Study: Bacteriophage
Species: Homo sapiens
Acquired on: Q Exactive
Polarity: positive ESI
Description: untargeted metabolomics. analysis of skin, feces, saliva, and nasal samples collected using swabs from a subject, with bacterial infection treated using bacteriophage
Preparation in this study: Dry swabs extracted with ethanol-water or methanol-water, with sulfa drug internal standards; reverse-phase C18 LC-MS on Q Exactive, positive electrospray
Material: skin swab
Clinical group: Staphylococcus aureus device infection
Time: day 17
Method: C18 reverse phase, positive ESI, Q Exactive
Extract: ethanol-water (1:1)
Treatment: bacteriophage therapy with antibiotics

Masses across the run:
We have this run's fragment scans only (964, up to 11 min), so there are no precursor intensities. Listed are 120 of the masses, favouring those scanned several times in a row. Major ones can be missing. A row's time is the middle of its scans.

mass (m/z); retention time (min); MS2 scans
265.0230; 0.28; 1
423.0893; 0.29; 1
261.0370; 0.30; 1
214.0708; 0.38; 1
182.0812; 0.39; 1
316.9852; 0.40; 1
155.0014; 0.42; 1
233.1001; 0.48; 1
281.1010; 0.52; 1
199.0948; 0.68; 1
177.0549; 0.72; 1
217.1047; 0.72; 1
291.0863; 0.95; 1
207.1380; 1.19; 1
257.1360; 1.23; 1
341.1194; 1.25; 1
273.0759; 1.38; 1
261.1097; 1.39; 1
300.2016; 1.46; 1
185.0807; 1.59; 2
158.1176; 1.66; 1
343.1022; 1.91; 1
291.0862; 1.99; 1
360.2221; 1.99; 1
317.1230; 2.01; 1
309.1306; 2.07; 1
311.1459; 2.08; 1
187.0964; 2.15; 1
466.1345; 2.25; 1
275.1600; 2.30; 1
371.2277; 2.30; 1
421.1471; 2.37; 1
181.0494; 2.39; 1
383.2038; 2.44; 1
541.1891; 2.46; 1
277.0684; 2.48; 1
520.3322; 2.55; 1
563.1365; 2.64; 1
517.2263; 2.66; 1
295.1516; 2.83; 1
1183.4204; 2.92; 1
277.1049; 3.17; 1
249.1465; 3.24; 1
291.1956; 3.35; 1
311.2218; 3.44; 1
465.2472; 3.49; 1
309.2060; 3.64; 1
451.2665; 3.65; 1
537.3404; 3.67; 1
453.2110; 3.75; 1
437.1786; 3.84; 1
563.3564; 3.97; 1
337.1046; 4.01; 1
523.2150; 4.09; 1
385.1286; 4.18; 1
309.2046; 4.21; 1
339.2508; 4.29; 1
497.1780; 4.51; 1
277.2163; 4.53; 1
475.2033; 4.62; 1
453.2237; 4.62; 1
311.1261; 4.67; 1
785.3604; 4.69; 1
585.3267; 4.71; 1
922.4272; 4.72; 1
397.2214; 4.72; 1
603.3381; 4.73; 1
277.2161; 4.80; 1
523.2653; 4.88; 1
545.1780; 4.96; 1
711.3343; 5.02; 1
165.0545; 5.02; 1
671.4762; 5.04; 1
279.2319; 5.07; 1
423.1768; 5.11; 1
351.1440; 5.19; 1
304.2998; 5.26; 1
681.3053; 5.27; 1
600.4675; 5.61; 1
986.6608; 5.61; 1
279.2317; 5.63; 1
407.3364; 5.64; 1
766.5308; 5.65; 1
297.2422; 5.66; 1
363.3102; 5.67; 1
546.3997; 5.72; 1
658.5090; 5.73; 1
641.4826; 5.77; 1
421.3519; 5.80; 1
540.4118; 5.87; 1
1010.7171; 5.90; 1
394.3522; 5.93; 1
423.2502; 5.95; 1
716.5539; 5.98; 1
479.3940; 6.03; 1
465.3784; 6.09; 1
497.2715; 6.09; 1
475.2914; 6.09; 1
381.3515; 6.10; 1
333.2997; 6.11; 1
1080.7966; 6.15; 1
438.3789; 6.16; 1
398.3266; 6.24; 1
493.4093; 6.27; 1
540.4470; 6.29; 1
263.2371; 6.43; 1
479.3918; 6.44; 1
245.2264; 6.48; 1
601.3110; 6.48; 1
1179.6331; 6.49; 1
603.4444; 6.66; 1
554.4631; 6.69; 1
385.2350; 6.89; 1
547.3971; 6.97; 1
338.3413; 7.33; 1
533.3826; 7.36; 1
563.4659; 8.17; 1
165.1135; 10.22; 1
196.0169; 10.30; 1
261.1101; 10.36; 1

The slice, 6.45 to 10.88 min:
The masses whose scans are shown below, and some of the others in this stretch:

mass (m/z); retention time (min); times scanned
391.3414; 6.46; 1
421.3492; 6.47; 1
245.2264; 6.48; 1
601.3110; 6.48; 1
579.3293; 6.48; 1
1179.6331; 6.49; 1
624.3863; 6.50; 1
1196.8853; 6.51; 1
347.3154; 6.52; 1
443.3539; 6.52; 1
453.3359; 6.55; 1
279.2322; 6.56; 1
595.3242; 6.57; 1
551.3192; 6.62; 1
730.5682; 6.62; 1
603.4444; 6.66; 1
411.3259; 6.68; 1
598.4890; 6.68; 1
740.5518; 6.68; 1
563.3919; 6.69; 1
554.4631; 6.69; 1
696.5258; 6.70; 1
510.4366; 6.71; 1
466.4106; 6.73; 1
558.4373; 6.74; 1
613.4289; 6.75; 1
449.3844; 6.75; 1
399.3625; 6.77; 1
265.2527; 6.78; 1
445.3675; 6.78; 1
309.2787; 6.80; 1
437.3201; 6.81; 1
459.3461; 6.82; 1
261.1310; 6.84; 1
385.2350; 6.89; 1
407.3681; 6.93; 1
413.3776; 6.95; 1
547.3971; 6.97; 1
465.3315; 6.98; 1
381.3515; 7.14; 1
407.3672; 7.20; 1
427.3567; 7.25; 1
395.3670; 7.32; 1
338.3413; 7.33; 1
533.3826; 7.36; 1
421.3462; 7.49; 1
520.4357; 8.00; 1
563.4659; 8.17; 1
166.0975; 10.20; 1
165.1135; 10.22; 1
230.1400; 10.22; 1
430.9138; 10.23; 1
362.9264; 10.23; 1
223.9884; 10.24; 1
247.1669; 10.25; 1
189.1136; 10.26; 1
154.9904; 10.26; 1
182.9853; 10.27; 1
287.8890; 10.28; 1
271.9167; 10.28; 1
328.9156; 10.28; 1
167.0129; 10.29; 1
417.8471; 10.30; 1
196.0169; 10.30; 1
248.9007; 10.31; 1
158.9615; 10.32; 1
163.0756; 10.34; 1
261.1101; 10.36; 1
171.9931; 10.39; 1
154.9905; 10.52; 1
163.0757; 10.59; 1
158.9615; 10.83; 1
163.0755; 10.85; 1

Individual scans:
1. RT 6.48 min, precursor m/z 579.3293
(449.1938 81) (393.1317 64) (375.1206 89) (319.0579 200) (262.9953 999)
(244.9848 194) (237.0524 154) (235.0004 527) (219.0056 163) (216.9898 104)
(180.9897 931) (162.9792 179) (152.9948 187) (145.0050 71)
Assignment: Ion formula probably C28H52O10P+. Confidence 0.67.
Annotated peaks: 449.1938 C20H34O9P+ (loss of C8H18O); 393.1317 C16H26O9P+ (loss of C12H26O); 262.9953 C8H8O8P+; 244.9848 C8H6O7P+; 237.0524 C8H14O6P+; 235.0004 C7H8O7P+; 219.0056 C7H8O6P+; 216.9898 C7H6O6P+; 180.9897 C4H6O6P+; 162.9792 C4H4O5P+; 152.9948 C3H6O5P+; 145.0050 C5H6O3P+

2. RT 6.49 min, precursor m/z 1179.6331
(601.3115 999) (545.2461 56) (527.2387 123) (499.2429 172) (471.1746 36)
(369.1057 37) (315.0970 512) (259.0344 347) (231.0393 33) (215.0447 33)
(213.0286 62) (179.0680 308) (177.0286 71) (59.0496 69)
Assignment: C56H102NaO20P2+; most likely C28H51O10P as [2M+Na]+. No structure assigned. Another ion of the same compound would help confirm this. Confidence 0.79.
Annotated peaks: 315.0970 C12H21NaO6P+; 259.0344 C8H13NaO6P+; 213.0286 C7H11NaO4P+; 179.0680 C8H12NaO3+; 177.0286 C4H11NaO4P+; 59.0496 C3H7O+

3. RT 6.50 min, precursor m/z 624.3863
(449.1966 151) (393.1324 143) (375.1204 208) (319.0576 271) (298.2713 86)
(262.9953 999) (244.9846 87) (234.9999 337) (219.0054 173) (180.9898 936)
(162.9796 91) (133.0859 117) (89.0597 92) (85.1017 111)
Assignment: Ion formula probably C30H59NO10P+. Confidence 0.67.
Annotated peaks: 319.0576 C12H16O8P+; 262.9953 C8H8O8P+; 244.9846 C8H6O7P+; 234.9999 C7H8O7P+; 219.0054 C7H8O6P+; 180.9898 C4H6O6P+; 162.9796 C4H4O5P+; 133.0859 C6H13O3+; 89.0597 C4H9O2+; 85.1017 C6H13+

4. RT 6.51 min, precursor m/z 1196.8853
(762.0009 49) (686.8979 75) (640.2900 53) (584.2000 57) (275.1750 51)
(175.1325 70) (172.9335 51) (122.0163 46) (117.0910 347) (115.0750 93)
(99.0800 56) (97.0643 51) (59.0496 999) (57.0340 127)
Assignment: Tentatively CC(O)COC(C)COC(C)COC(C)COC(C)COC(C)COC(C)COC(C)COC(C)COC(C)COC(C)COC(C)COC(C)COC(C)COC(C)COC(C)COC(C)COC(C)COC(C)COC(C)CO (C60H122O21, [M+NH4]+). Confidence 0.51. Likely class: Organooxygen compounds.
Annotated peaks: 175.1325 C9H19O3+; 117.0910 C6H13O2+; 115.0750 C6H11O2+; 99.0800 C6H11O+; 97.0643 C6H9O+; 59.0496 C3H7O+; 57.0340 C3H5O+
Candidates for C60H122O21 [M+NH4]+, with the chance of each: CC(O)COC(C)COC(C)COC(C)COC(C)COC(C)COC(C)COC(C)COC(C)COC(C)COC(C)COC(C)COC(C)COC(C)COC(C)COC(C)COC(C)COC(C)COC(C)COC(C)CO (0.51); none of these (0.49)

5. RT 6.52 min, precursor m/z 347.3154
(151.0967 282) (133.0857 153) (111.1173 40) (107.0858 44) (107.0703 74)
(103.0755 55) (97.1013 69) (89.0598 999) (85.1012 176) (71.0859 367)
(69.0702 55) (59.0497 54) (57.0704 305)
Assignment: [M+H]+ of C20H42O4; probably 2-[2-(2-tetradecoxyethoxy)ethoxy]ethanol, CCCCCCCCCCCCCCOCCOCCOCCO or a near isomer. Confidence 0.71. Likely class: Organooxygen compounds.
Annotated peaks: 151.0967 C6H15O4+ (loss of C14H28); 111.1173 C8H15+; 107.0858 C8H11+; 107.0703 C4H11O3+; 103.0755 C5H11O2+; 97.1013 C7H13+; 85.1012 C6H13+; 71.0859 C5H11+; 69.0702 C5H9+; 59.0497 C3H7O+; 57.0704 C4H9+

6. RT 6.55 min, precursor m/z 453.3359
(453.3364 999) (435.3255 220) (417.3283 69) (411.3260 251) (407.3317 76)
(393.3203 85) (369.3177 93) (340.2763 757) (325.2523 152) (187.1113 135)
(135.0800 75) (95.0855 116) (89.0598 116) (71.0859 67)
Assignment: Ion formula probably C30H45O3+. Confidence 0.56.
Annotated peaks: 453.3364 precursor; 435.3255 C30H43O2+ (loss of H2O); 411.3260 C28H43O2+ (loss of C2H2O); 407.3317 C29H43O+ (loss of CH2O2); 340.2763 C24H36O+•; 325.2523 C23H33O+ (loss of C7H12O2); 187.1113 C13H15O+; 135.0800 C9H11O+; 95.0855 C7H11+; 71.0859 C5H11+

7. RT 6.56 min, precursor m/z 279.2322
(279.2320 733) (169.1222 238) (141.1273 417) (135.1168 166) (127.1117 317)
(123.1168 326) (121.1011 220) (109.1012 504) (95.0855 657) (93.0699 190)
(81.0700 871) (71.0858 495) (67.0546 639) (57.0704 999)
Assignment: Composition C18H31O2+; not identified further. Confidence 1.00.
Annotated peaks: 279.2320 precursor; 169.1222 C10H17O2+ (loss of C8H14); 141.1273 C9H17O+ (loss of C9H14O); 135.1168 C10H15+ (loss of C8H16O2); 127.1117 C8H15O+ (loss of C10H16O); 123.1168 C9H15+ (loss of C9H16O2); 121.1011 C9H13+ (loss of C9H18O2); 109.1012 C8H13+ (loss of C10H18O2); 95.0855 C7H11+ (loss of C11H20O2); 93.0699 C7H9+ (loss of C11H22O2); 81.0700 C6H9+ (loss of C12H22O2); 71.0858 C5H11+; 67.0546 C5H7+; 57.0704 C4H9+

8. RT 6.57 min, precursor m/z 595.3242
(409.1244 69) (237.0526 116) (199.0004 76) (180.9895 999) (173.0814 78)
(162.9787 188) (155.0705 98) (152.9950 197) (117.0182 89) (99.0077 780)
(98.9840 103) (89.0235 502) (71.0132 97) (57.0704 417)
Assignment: Ion formula probably C28H52O11P+. Confidence 0.65.
Annotated peaks: 237.0526 C8H14O6P+; 199.0004 C4H8O7P+; 180.9895 C4H6O6P+; 173.0814 C8H13O4+; 162.9787 C4H4O5P+; 155.0705 C8H11O3+; 152.9950 C3H6O5P+; 117.0182 C4H5O4+; 99.0077 C4H3O3+; 98.9840 H4O4P+; 89.0235 C3H5O3+; 71.0132 C3H3O2+; 57.0704 C4H9+

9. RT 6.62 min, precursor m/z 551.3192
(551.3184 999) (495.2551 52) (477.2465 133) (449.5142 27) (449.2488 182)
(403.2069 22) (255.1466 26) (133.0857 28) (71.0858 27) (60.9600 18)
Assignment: Ion formula probably C28H48NaO9+. Another ion of the same compound would help confirm this.

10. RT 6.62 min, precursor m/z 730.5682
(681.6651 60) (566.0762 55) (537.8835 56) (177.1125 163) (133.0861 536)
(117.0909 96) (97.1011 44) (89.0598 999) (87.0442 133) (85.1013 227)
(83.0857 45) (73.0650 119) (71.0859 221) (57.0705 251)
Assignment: [M+NH4]+ of C37H76O12; a weak lead is CCCCCCCCCCCCCCCOCCOCCOCCOCCOCCOCCOCCOCCOCCOCCOCCO or something close to it. Confidence 0.53. Likely class: Organooxygen compounds.
Annotated peaks: 177.1125 C8H17O4+; 133.0861 C6H13O3+; 117.0909 C6H13O2+; 97.1011 C7H13+; 89.0598 C4H9O2+; 87.0442 C4H7O2+; 85.1013 C6H13+; 83.0857 C6H11+; 73.0650 C4H9O+; 71.0859 C5H11+; 57.0705 C4H9+

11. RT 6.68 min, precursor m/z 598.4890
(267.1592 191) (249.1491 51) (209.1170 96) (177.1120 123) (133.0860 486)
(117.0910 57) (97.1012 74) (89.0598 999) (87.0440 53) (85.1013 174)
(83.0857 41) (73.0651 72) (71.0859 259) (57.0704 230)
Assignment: [M+NH4]+ of C31H64O9; a weak lead is CCCCCCCCCCCCCCCOCCOCCOCCOCCOCCOCCOCCOCCO or something close to it. Confidence 0.63. Likely class: Organooxygen compounds.
Annotated peaks: 267.1592 C15H23O4+; 249.1491 C15H21O3+; 209.1170 C12H17O3+; 117.0910 C6H13O2+; 97.1012 C7H13+; 87.0440 C4H7O2+; 85.1013 C6H13+; 83.0857 C6H11+; 73.0651 C4H9O+; 71.0859 C5H11+; 57.0704 C4H9+

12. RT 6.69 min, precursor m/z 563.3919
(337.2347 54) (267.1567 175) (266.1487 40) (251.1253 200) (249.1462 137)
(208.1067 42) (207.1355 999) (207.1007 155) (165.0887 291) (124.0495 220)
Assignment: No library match. Ranked ion formulas (unconfirmed): C31H56NaO7+ 0.11.

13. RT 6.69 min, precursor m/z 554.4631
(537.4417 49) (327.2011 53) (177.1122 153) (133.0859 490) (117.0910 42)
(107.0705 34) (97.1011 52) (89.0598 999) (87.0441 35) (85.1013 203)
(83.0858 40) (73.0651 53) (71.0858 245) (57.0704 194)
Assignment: [M+NH4]+ of C29H60O8; a weak lead is CCCCCCCCCCCCCCCOCCOCCOCCOCCOCCOCCOCCO or something close to it. Confidence 0.65. Likely class: Organooxygen compounds.
Annotated peaks: 327.2011 C14H31O8+; 117.0910 C6H13O2+; 97.1011 C7H13+; 85.1013 C6H13+; 83.0858 C6H11+; 73.0651 C4H9O+; 71.0858 C5H11+; 57.0704 C4H9+

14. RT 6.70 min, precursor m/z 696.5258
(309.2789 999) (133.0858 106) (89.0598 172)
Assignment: [M+NH4]+ of C36H70O11; a weak lead is CCCCCCCCC=CCCCCCCCC(=O)OCCOCCOCCOCCOCCOCCOCCOCCOCCO or something close to it. Confidence 0.65. Likely class: Fatty Acyls.
Annotated peaks: 309.2789 C20H37O2+; 133.0858 C6H13O3+; 89.0598 C4H9O2+

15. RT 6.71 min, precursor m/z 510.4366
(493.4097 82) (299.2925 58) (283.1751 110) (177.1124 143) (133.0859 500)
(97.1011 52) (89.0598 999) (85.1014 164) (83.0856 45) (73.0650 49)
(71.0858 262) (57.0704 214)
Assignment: [M+NH4]+ of C27H56O7; a weak lead is CCCCCCCCCCCCCCCOCCOCCOCCOCCOCCOCCO or something close to it. Confidence 0.64. Likely class: Organooxygen compounds.
Annotated peaks: 493.4097 C27H57O7+ (loss of NH3); 283.1751 C12H27O7+; 97.1011 C7H13+; 85.1014 C6H13+; 83.0856 C6H11+; 73.0650 C4H9O+; 71.0858 C5H11+; 57.0704 C4H9+

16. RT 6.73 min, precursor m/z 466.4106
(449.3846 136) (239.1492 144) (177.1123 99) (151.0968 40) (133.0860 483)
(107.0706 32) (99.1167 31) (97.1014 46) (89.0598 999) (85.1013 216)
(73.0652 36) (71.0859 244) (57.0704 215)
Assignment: [M+NH4]+ of C25H52O6; a weak lead is CCCCCCCCCCCCCCCOCCOCCOCCOCCOCCO or something close to it. Confidence 0.55. Likely class: Organooxygen compounds.
Annotated peaks: 449.3846 C25H53O6+ (loss of NH3); 239.1492 C10H23O6+; 97.1014 C7H13+; 85.1013 C6H13+; 71.0859 C5H11+; 57.0704 C4H9+

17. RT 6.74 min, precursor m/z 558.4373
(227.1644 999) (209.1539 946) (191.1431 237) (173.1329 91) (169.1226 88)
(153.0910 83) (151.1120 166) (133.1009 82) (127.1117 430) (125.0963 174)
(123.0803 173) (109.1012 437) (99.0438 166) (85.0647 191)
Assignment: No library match. Ranked ion formulas (unconfirmed): C31H60NO7+ 0.69. If C31H60NO7+: fragments: 227.1644 C13H23O3+, 209.1539 C13H21O2+, 191.1431 C13H19O+, 173.1329 C13H17+, 169.1226 C10H17O2+, 153.0910 C9H13O2+, 151.1120 C10H15O+, 133.1009 C10H13+, 127.1117 C8H15O+, 125.0963 C8H13O+, 123.0803 C8H11O+, 109.1012 C8H13+, 99.0438 C5H7O2+, 85.0647 C5H9O+.

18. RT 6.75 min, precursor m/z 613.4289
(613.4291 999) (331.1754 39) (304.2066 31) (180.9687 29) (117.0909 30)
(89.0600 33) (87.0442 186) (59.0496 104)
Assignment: C32H62NaO9+; most likely C32H62O9 as [M+Na]+. No structure assigned. Confidence 0.85. Likely class: Fatty Acyls. Another ion of the same compound would help confirm this.
Annotated peaks: 613.4291 precursor; 331.1754 C16H27O7+; 117.0909 C6H13O2+; 87.0442 C4H7O2+; 59.0496 C3H7O+

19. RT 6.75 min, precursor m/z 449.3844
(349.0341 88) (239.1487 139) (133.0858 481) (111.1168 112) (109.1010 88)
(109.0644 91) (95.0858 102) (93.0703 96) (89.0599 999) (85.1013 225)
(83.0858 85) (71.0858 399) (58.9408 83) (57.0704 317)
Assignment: Appears at about the same time as scan 16, and the two masses fit one molecule, C25H52O6, as [M+NH4]+ there and [M+H]+ here. [M+H]+ of C25H52O6; a weak lead is CCCCCCCCCCCCCCCOCCOCCOCCOCCOCCO or something close to it. Confidence 0.60. Likely class: Organooxygen compounds.
Annotated peaks: 239.1487 C10H23O6+; 111.1168 C8H15+; 109.1010 C8H13+; 109.0644 C7H9O+; 95.0858 C7H11+; 93.0703 C7H9+; 85.1013 C6H13+; 83.0858 C6H11+; 71.0858 C5H11+; 57.0704 C4H9+

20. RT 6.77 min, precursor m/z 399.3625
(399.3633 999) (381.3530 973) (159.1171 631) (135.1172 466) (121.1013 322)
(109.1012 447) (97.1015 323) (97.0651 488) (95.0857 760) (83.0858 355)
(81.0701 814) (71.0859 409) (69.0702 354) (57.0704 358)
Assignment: Composition C28H47O+; not identified further. Confidence 1.00. Likely class: Steroids and steroid derivatives.
Annotated peaks: 399.3633 precursor; 159.1171 C12H15+; 135.1172 C10H15+; 121.1013 C9H13+; 109.1012 C8H13+; 97.1015 C7H13+; 97.0651 C6H9O+; 95.0857 C7H11+; 83.0858 C6H11+; 81.0701 C6H9+; 71.0859 C5H11+; 69.0702 C5H9+; 57.0704 C4H9+

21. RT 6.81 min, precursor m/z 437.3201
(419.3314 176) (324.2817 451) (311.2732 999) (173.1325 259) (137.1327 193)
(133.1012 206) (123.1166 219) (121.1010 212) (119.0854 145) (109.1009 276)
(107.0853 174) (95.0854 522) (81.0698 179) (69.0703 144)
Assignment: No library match. Ranked ion formulas (unconfirmed): C33H41+ 0.62. If C33H41+: assigned product ions: 311.2732 C23H35+, 173.1325 C13H17+, 137.1327 C10H17+, 133.1012 C10H13+, 123.1166 C9H15+, 121.1010 C9H13+, 119.0854 C9H11+, 109.1009 C8H13+, 107.0853 C8H11+, 95.0854 C7H11+, 81.0698 C6H9+, 69.0703 C5H9+.

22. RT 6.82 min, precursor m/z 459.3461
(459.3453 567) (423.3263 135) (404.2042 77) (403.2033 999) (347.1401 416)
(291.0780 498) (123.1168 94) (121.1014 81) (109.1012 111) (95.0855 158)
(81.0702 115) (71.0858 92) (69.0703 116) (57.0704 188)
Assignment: Composition C29H47O4+; not identified further. This scan alone may not settle the call. Much of the strong signal is not assigned to this ion.

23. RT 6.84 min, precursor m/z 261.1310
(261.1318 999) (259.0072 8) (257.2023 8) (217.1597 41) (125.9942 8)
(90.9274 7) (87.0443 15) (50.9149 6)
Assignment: Ion formula probably C10H22NaO6+. Another ion of the same compound would help confirm this.

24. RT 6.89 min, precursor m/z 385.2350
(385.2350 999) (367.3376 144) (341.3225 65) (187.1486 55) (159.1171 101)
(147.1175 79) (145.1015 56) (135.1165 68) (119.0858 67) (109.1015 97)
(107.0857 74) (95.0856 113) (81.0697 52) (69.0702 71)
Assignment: C22H34NaO4+; most likely C22H34O4 as [M+Na]+. No structure assigned. Confidence 0.80.
Annotated peaks: 385.2350 precursor; 187.1486 C14H19+ (loss of C8H15NaO4); 159.1171 C12H15+; 147.1175 C11H15+; 145.1015 C11H13+; 135.1165 C10H15+; 119.0858 C9H11+; 109.1015 C8H13+; 107.0857 C8H11+; 95.0856 C7H11+; 81.0697 C6H9+; 69.0702 C5H9+
Candidates for C22H34O4 [M+Na]+, with the chance of each: Diheptyl phthalate, CCCCCCCOC(=O)c1ccccc1C(=O)OCCCCCCC (0.11); diheptyl benzene-1,4-dicarboxylate, CCCCCCCOC(=O)c1ccc(C(=O)OCCCCCCC)cc1 (0.08); Diisoheptyl phthalate, CC(C)CCCCOC(=O)c1ccccc1C(=O)OCCCCC(C)C (0.04); none of these (0.77)

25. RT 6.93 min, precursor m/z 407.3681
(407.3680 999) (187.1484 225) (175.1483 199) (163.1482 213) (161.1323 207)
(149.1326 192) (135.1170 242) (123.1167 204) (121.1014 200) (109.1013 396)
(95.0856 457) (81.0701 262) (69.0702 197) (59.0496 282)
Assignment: Composition C30H47+; not identified further. Confidence 0.97.
Annotated peaks: 407.3680 precursor; 187.1484 C14H19+; 175.1483 C13H19+; 163.1482 C12H19+; 161.1323 C12H17+; 149.1326 C11H17+; 135.1170 C10H15+; 123.1167 C9H15+; 121.1014 C9H13+; 109.1013 C8H13+; 95.0856 C7H11+; 81.0701 C6H9+; 69.0702 C5H9+

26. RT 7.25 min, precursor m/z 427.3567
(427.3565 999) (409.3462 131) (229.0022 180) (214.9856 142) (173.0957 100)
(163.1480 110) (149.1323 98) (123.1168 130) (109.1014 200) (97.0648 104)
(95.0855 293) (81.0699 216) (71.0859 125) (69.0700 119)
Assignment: Composition C29H47O2+; not identified further. Confidence 0.92. Likely class: Steroids and steroid derivatives.
Annotated peaks: 427.3565 precursor; 409.3462 C29H45O+ (loss of H2O); 173.0957 C12H13O+; 163.1480 C12H19+; 149.1323 C11H17+; 123.1168 C9H15+; 109.1014 C8H13+; 97.0648 C6H9O+; 95.0855 C7H11+; 81.0699 C6H9+; 71.0859 C5H11+; 69.0700 C5H9+

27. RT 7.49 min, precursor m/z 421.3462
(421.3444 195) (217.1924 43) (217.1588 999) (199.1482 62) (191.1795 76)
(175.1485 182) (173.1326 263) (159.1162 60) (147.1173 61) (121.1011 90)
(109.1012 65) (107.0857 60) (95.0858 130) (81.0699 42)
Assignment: Composition C30H45O+; not identified further. Confidence 0.99. Likely class: Prenol lipids.
Annotated peaks: 421.3444 precursor; 217.1588 C15H21O+; 199.1482 C15H19+; 191.1795 C14H23+; 175.1485 C13H19+; 173.1326 C13H17+; 159.1162 C12H15+; 147.1173 C11H15+; 121.1011 C9H13+; 109.1012 C8H13+; 107.0857 C8H11+; 95.0858 C7H11+; 81.0699 C6H9+

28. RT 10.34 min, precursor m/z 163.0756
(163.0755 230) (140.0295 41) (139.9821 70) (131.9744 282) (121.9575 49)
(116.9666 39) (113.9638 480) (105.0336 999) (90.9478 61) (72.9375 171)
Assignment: Composition C10H11O2+; not identified further. Confidence 0.92.
Annotated peaks: 163.0755 precursor; 105.0336 C7H5O+ (loss of C3H6O)

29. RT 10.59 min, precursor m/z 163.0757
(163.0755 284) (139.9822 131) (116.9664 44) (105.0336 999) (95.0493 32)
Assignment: Composition C10H11O2+; not identified further. Confidence 1.00.
Annotated peaks: 163.0755 precursor; 105.0336 C7H5O+ (loss of C3H6O)
Candidates for C10H10O2 [M+H]+, with the chance of each: Allyl benzoate, C=CCOC(=O)c1ccccc1 (0.30); Benzoylacetone, CC(=O)CC(=O)c1ccccc1 (0.17); none of these (0.53)

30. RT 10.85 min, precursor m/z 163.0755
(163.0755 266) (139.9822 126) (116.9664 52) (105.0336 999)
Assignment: Composition C10H11O2+; not identified further. Confidence 1.00.
Annotated peaks: 163.0755 precursor; 105.0336 C7H5O+ (loss of C3H6O)
Candidates for C10H10O2 [M+H]+, with the chance of each: Allyl benzoate, C=CCOC(=O)c1ccccc1 (0.30); Benzoylacetone, CC(=O)CC(=O)c1ccccc1 (0.17); none of these (0.53)

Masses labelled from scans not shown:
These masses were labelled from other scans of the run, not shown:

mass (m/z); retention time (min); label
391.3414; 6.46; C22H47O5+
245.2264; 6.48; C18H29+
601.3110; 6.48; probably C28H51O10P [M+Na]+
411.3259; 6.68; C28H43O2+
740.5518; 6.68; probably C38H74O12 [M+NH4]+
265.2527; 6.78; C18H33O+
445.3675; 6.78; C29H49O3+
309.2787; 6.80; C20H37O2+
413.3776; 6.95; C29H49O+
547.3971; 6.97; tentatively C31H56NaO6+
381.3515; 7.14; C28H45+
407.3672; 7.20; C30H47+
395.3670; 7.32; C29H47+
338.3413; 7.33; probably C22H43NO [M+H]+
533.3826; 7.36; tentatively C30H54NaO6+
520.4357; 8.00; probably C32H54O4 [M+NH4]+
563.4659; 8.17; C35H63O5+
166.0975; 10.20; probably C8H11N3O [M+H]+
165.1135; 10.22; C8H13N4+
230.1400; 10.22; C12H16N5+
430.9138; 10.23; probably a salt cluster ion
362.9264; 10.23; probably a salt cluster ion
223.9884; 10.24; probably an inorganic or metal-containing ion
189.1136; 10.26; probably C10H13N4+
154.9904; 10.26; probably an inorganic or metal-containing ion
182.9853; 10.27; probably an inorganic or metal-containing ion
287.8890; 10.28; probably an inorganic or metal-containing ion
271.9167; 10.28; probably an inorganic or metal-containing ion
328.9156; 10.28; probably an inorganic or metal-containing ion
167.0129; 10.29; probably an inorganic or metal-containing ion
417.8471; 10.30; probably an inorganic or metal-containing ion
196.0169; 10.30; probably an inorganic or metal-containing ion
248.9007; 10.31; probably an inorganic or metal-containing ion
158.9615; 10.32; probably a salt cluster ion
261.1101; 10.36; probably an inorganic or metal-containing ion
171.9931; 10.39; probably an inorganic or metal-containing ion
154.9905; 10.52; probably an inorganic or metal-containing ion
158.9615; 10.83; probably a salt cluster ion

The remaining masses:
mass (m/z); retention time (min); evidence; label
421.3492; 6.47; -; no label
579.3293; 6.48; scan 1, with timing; probably [M+H]+ of the molecule that gives 601.3110 (C28H51O10P)
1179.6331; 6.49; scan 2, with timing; probably [2M+Na]+ of the molecule that gives 601.3110 (C28H51O10P)
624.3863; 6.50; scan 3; tentatively C30H59NO10P+
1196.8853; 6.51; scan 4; tentatively CC(O)COC(C)COC(C)COC(C)COC(C)COC(C)COC(C)COC(C)COC(C)COC(C)COC(C)COC(C)COC(C)COC(C)COC(C)COC(C)COC(C)COC(C)COC(C)COC(C)CO, C60H122O21 [M+NH4]+, usually a lab contaminant
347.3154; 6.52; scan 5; likely 2-[2-(2-tetradecoxyethoxy)ethoxy]ethanol or an isomer, C20H42O4 [M+H]+, usually a lab contaminant
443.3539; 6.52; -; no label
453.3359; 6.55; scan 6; tentatively C30H45O3+
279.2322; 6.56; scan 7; C18H31O2+
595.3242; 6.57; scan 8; tentatively C28H52O11P+
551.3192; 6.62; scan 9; tentatively C28H48NaO9+
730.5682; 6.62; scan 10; tentatively CCCCCCCCCCCCCCCOCCOCCOCCOCCOCCOCCOCCOCCOCCOCCOCCO or an isomer, C37H76O12 [M+NH4]+, usually a lab contaminant
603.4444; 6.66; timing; probably [M+Na]+ of the molecule that gives 598.4890 (tentatively CCCCCCCCCCCCCCCOCCOCCOCCOCCOCCOCCOCCOCCO or an isomer), usually a lab contaminant
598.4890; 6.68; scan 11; tentatively CCCCCCCCCCCCCCCOCCOCCOCCOCCOCCOCCOCCOCCO or an isomer, C31H64O9 [M+NH4]+, usually a lab contaminant
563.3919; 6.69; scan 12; no label
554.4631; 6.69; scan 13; tentatively CCCCCCCCCCCCCCCOCCOCCOCCOCCOCCOCCOCCO or an isomer, C29H60O8 [M+NH4]+, usually a lab contaminant
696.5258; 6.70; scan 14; tentatively CCCCCCCCC=CCCCCCCCC(=O)OCCOCCOCCOCCOCCOCCOCCOCCOCCO or an isomer, C36H70O11 [M+NH4]+, usually a lab contaminant
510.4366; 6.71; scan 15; tentatively CCCCCCCCCCCCCCCOCCOCCOCCOCCOCCOCCO or an isomer, C27H56O7 [M+NH4]+, usually a lab contaminant
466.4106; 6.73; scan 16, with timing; probably [M+NH4]+ of the molecule that gives 449.3844 (tentatively CCCCCCCCCCCCCCCOCCOCCOCCOCCOCCO or an isomer), usually a lab contaminant
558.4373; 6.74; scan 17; no label
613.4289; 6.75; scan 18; probably C32H62O9 [M+Na]+
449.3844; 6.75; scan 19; tentatively CCCCCCCCCCCCCCCOCCOCCOCCOCCOCCO or an isomer, C25H52O6 [M+H]+, usually a lab contaminant
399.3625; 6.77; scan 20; C28H47O+
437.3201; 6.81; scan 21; no label
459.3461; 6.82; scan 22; probably C29H47O4+ (the spectrum may be mixed)
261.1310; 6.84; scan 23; tentatively C10H22NaO6+
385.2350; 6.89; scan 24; probably C22H34O4 [M+Na]+
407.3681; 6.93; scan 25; C30H47+
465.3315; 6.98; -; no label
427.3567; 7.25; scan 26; C29H47O2+
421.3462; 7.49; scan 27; C30H45O+
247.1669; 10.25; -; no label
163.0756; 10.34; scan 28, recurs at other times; C10H11O2+ (perhaps background, or a peak's tail)
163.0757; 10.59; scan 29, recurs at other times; C10H11O2+ (perhaps background, or a peak's tail)
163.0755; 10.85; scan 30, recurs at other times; C10H11O2+ (perhaps background, or a peak's tail)

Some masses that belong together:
- At 6.48 min, 3 masses probably come from one molecule, C28H51O10P: 601.3110 [M+Na]+, 579.3293 [M+H]+ and 1179.6331 [2M+Na]+.
- At 6.68 min, 2 masses probably come from one molecule, tentatively CCCCCCCCCCCCCCCOCCOCCOCCOCCOCCOCCOCCOCCO or an isomer (C31H64O9), usually a lab contaminant: 598.4890 [M+NH4]+ and 603.4444 [M+Na]+.
- At 6.75 min, 2 masses probably come from one molecule, tentatively CCCCCCCCCCCCCCCOCCOCCOCCOCCOCCO or an isomer (C25H52O6), usually a lab contaminant: 449.3844 [M+H]+ and 466.4106 [M+NH4]+.